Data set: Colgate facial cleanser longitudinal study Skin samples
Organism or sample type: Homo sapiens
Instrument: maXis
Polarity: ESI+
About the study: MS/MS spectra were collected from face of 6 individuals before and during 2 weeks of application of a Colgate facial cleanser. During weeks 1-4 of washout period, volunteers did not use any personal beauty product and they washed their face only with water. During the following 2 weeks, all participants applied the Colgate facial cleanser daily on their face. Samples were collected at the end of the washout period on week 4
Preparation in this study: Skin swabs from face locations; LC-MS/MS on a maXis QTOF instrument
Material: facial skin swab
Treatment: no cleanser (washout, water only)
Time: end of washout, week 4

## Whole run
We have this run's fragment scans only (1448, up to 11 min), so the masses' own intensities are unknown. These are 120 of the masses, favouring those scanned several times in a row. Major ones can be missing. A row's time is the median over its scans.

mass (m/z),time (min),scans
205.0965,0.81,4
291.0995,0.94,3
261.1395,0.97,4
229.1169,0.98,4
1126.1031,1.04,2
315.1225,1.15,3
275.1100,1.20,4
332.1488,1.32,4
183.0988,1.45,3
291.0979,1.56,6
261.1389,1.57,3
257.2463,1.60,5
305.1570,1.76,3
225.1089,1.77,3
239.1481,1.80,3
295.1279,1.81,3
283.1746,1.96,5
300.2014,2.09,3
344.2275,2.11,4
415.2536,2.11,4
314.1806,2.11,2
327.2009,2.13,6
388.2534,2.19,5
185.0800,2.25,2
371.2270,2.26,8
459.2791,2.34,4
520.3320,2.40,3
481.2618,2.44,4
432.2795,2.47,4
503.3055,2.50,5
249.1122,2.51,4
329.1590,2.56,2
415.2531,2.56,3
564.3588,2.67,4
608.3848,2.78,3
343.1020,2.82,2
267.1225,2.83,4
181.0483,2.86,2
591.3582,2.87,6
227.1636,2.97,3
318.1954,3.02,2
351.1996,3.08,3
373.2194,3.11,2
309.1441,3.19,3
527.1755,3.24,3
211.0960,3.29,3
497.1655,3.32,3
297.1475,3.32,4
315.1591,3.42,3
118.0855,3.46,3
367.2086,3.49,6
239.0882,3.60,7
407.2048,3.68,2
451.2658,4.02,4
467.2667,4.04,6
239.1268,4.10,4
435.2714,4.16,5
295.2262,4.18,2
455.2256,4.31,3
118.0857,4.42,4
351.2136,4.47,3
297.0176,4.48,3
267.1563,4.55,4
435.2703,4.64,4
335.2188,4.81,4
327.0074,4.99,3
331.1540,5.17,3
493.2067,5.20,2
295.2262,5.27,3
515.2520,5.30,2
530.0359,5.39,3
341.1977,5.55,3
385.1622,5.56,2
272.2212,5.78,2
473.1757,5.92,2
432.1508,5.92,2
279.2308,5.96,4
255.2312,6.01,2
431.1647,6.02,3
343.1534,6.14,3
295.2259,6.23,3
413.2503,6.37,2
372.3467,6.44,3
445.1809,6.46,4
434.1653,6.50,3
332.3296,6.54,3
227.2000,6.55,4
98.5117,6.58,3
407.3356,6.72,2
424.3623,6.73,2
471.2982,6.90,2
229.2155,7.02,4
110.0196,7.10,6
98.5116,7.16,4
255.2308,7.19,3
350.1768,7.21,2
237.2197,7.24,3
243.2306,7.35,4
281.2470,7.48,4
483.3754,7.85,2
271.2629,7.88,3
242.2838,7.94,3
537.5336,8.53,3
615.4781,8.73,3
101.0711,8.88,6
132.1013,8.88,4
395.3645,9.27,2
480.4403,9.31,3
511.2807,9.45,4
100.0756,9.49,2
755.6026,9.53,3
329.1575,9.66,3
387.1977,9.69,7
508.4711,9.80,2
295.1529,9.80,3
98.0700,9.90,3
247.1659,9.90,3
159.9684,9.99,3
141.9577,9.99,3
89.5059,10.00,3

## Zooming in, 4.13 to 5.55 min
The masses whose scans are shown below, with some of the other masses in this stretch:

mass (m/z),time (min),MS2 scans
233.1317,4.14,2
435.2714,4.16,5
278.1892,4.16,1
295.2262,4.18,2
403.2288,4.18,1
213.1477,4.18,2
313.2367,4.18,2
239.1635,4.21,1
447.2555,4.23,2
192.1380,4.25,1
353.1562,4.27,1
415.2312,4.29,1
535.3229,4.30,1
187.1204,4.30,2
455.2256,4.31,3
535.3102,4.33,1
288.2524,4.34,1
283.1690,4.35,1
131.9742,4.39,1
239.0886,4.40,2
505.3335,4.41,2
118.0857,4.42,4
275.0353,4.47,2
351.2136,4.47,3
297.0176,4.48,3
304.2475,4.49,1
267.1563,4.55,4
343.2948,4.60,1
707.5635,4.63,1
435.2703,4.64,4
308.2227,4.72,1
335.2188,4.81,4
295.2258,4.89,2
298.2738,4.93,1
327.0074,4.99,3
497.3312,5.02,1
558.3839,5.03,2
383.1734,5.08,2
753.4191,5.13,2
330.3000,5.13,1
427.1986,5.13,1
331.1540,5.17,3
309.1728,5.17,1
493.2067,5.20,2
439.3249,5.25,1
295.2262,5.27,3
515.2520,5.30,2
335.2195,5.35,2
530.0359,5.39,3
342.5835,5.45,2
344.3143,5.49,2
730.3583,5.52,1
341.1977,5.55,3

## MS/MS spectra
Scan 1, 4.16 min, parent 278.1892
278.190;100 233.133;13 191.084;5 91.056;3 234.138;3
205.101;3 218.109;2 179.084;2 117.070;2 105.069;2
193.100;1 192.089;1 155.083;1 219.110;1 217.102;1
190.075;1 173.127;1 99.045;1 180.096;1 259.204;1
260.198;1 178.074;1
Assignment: Composition C20H24N+; not identified further. (p = 1.00). Class: Dibenzocycloheptenes.
Annotated peaks: 105.069: C8H9+; 117.070: C9H9+; 179.084: C14H11+ loss of C6H13N; 191.084: C15H11+ loss of C5H13N; 193.100: C15H13+ loss of C5H11N; 205.101: C16H13+ loss of C4H11N; 233.133: C18H17+ loss of C2H7N; 278.190: precursor

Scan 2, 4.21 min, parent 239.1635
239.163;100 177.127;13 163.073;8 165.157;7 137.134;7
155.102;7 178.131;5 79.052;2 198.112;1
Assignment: Tentative composition C14H23O3+.

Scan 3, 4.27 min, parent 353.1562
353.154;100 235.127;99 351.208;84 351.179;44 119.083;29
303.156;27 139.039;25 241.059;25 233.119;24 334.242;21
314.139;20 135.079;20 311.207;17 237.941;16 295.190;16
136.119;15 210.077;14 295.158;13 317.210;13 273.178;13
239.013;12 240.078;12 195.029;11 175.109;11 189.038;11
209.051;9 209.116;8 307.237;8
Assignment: Tentative composition C16H26NaO7+. This scan alone may not settle the call. Some main peaks are unassigned, so the spectrum may be mixed.

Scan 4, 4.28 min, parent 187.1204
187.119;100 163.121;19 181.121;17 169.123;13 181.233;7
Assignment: Composition C10H16N2Na+; not identified further. This ion alone may not settle the call.

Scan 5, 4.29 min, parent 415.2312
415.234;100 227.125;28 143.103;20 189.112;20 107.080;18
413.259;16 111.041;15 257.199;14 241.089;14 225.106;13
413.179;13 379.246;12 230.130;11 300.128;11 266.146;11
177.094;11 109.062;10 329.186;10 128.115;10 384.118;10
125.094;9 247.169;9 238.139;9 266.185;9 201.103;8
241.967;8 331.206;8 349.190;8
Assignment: Tentative composition C21H35O8+. May be an in-source fragment. Some main peaks are unassigned, so the spectrum may be mixed.

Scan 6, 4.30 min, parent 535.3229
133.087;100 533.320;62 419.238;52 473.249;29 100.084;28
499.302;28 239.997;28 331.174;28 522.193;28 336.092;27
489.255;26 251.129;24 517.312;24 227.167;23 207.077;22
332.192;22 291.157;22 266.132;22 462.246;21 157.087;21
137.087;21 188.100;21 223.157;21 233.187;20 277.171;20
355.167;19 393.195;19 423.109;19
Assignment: Mass differences fit H2O to 517.312, 2 H2O to 499.302. No confident formula. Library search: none.

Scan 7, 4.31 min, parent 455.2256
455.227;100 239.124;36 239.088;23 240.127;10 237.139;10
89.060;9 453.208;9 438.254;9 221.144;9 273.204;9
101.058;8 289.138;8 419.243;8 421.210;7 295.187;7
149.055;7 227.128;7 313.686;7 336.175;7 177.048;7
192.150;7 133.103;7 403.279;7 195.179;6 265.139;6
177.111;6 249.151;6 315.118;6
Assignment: Tentative composition C21H36NaO9+. This ion alone may not settle the call.

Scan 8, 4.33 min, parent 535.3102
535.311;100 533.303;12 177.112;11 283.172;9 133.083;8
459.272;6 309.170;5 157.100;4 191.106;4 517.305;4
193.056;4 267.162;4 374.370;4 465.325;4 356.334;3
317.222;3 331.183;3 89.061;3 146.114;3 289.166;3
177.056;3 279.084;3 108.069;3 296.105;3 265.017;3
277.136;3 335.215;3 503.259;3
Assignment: Tentative composition C24H48NaO11+. This ion alone may not settle the call.

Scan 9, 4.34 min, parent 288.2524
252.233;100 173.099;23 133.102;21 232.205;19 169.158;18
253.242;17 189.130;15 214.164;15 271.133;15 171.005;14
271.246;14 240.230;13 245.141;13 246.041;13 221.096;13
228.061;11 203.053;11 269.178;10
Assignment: Tentative composition C16H34NO3+.

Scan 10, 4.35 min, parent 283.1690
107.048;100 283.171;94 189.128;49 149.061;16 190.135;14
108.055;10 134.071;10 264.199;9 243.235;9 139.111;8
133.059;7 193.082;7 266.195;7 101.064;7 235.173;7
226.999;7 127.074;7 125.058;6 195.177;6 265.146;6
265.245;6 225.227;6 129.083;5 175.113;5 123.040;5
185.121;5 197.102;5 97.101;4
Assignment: Ion C19H23O2+, likely [M+H]+ of C19H22O2; structure open. (p = 0.80).
Annotated peaks: 97.101: C7H13+; 107.048: C7H7O+; 139.111: C9H15O+; 189.128: C13H17O+ loss of C6H6O; 283.171: precursor

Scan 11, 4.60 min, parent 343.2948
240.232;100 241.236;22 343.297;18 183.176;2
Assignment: Composition C19H39N2O3+; not identified further. (p = 1.00).
Annotated peaks: 240.232: C15H30NO+; 343.297: precursor

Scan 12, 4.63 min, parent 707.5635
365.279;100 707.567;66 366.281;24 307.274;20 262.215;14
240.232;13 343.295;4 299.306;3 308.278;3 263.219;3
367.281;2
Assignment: Composition C38H76N4NaO6+; not identified further. (p = 0.98). Class: Carboxylic acids and derivatives.
Annotated peaks: 240.232: C15H30NO+; 707.567: precursor

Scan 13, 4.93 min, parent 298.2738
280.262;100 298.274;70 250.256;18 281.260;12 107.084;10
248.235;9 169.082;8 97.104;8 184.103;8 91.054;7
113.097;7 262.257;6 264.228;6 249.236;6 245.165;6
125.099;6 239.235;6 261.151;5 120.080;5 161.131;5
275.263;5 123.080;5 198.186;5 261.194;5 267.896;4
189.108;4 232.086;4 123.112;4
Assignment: Ion C18H36NO2+, likely [M+H]+ of C18H35NO2; structure open. (p = 0.90).
Annotated peaks: 91.054: C7H7+; 107.084: C8H11+; 120.080: C8H10N+; 123.080: C8H11O+; 161.131: C12H17+; 198.186: C12H24NO+; 239.235: C16H31O+ loss of C2H5NO; 248.235: C17H30N+; 280.262: C18H34NO+ loss of H2O; 298.274: precursor

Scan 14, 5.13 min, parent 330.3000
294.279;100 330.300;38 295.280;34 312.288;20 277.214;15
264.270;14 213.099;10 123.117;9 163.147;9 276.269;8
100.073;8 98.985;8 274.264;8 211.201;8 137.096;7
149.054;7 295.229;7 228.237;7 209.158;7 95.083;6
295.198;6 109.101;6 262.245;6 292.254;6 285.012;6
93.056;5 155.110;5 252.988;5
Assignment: Composition C19H40NO3+; not identified further. (p = 0.96).
Annotated peaks: 109.101: C8H13+; 123.117: C9H15+; 137.096: C9H13O+; 163.147: C12H19+; 264.270: C18H34N+; 276.269: C19H34N+ loss of 3 H2O; 294.279: C19H36NO+ loss of 2 H2O; 312.288: C19H38NO2+ loss of H2O; 330.300: precursor

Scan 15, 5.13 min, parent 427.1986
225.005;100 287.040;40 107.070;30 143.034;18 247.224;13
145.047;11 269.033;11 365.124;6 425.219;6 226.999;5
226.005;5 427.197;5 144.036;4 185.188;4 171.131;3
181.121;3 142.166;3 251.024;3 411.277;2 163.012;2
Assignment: Ion C18H35O9S+, likely [M+H]+ of C18H34O9S; structure open. (p = 0.96).
Candidates for C18H34O9S [M+H]+, with the chance of each: 0.09 CCCCCCCCCCOCCOCCOC(=O)CC(C(=O)O)S(=O)(=O)O (in silico); 0.09 CCCCCCCCCCOCCOCCOC(=O)C(CC(=O)O)S(=O)(=O)O (in silico); 0.82 something else
Annotated peaks: 107.070: C4H11O3+; 143.034: C6H7O4+; 225.005: C6H9O7S+; 269.033: C8H13O8S+; 365.124: C15H25O8S+; 427.197: precursor

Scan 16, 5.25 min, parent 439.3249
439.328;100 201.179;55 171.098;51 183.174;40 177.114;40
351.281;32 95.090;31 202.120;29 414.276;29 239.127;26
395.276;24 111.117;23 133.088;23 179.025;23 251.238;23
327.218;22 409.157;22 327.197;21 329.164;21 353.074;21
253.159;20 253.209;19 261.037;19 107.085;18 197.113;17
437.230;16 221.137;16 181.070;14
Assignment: Composition C22H47O8+; not identified further. This scan alone may not settle the call. Some main peaks are unassigned, so the spectrum may be mixed.

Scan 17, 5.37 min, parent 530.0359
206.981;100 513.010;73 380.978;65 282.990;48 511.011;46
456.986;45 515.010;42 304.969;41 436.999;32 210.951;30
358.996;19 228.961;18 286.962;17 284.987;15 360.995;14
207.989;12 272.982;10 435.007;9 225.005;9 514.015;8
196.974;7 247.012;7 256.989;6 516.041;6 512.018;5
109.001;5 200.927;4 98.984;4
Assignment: Mass differences fit NH3 to 513.010. No confident formula. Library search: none.

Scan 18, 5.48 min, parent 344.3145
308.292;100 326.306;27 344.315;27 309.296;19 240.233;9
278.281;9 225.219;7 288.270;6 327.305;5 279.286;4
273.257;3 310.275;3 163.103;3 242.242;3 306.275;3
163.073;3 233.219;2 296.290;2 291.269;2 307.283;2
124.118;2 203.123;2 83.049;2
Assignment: Ion C20H42NO3+, likely [M+H]+ of C20H41NO3; structure open. This scan alone may not settle the call. (p = 0.76).
Annotated peaks: 240.233: C15H30NO+; 308.292: C20H38NO+ loss of 2 H2O; 326.306: C20H40NO2+ loss of H2O; 344.315: precursor

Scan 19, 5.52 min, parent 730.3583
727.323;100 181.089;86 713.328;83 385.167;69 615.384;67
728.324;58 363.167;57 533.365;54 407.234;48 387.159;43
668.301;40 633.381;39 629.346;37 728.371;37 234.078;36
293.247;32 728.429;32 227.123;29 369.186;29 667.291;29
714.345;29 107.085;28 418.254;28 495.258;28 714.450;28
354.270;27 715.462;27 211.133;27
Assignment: Mass differences fit NH3 to 713.328. By mass alone: 107.085 C8H11+. No confident formula. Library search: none.

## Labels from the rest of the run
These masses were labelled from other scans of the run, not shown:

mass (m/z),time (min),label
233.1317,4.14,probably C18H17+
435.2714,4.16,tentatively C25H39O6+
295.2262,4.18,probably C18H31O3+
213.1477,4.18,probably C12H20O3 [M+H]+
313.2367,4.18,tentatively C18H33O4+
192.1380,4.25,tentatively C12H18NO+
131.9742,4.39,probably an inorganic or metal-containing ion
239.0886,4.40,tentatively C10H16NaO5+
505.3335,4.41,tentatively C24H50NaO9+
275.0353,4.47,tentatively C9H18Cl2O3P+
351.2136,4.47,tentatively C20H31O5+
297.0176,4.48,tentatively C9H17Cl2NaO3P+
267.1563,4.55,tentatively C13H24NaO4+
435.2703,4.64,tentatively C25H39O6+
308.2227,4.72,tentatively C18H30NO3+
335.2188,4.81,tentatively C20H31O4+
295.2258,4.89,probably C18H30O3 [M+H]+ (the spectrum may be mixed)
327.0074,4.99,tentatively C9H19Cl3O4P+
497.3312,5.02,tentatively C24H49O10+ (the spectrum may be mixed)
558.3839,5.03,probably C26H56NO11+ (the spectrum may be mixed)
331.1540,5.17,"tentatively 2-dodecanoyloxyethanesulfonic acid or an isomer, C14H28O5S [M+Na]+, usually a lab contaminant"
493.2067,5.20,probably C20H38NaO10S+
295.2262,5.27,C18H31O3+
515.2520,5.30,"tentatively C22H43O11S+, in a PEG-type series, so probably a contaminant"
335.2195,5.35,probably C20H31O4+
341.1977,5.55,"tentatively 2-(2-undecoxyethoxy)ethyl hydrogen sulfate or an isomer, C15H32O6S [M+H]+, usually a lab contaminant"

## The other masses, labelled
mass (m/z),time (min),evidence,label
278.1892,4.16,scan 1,C20H24N+
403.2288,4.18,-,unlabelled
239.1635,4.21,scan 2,tentatively C14H23O3+
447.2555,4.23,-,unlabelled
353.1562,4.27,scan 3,tentatively C16H26NaO7+ (the spectrum may be mixed)
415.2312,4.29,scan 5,tentatively C21H35O8+ (the spectrum may be mixed)
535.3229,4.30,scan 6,unlabelled
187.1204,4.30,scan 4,probably C10H16N2Na+
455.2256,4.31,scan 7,tentatively C21H36NaO9+
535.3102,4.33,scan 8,tentatively C24H48NaO11+
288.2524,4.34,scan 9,tentatively C16H34NO3+
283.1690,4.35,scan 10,probably C19H22O2 [M+H]+
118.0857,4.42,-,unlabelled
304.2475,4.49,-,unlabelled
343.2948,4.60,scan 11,C19H39N2O3+
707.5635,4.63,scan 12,C38H76N4NaO6+
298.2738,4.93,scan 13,probably C18H35NO2 [M+H]+
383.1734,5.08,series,"probably a PEG-type polymer or detergent, in a series with steps of C2H4O"
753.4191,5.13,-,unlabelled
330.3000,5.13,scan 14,C19H40NO3+
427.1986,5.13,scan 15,"probably C18H34O9S [M+H]+, in a PEG-type series, so probably a contaminant"
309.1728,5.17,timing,"probably [M+H]+ of the molecule that gives 331.1540 (tentatively 2-dodecanoyloxyethanesulfonic acid or an isomer), usually a lab contaminant"
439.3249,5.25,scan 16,probably C22H47O8+ (the spectrum may be mixed)
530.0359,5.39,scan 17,unlabelled
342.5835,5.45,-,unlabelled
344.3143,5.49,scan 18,probably C20H41NO3 [M+H]+
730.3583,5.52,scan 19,unlabelled

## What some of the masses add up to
- At 5.17 min, 2 masses probably come from one molecule, tentatively 2-dodecanoyloxyethanesulfonic acid or an isomer (C14H28O5S), usually a lab contaminant: 331.1540 [M+Na]+ and 309.1728 [M+H]+.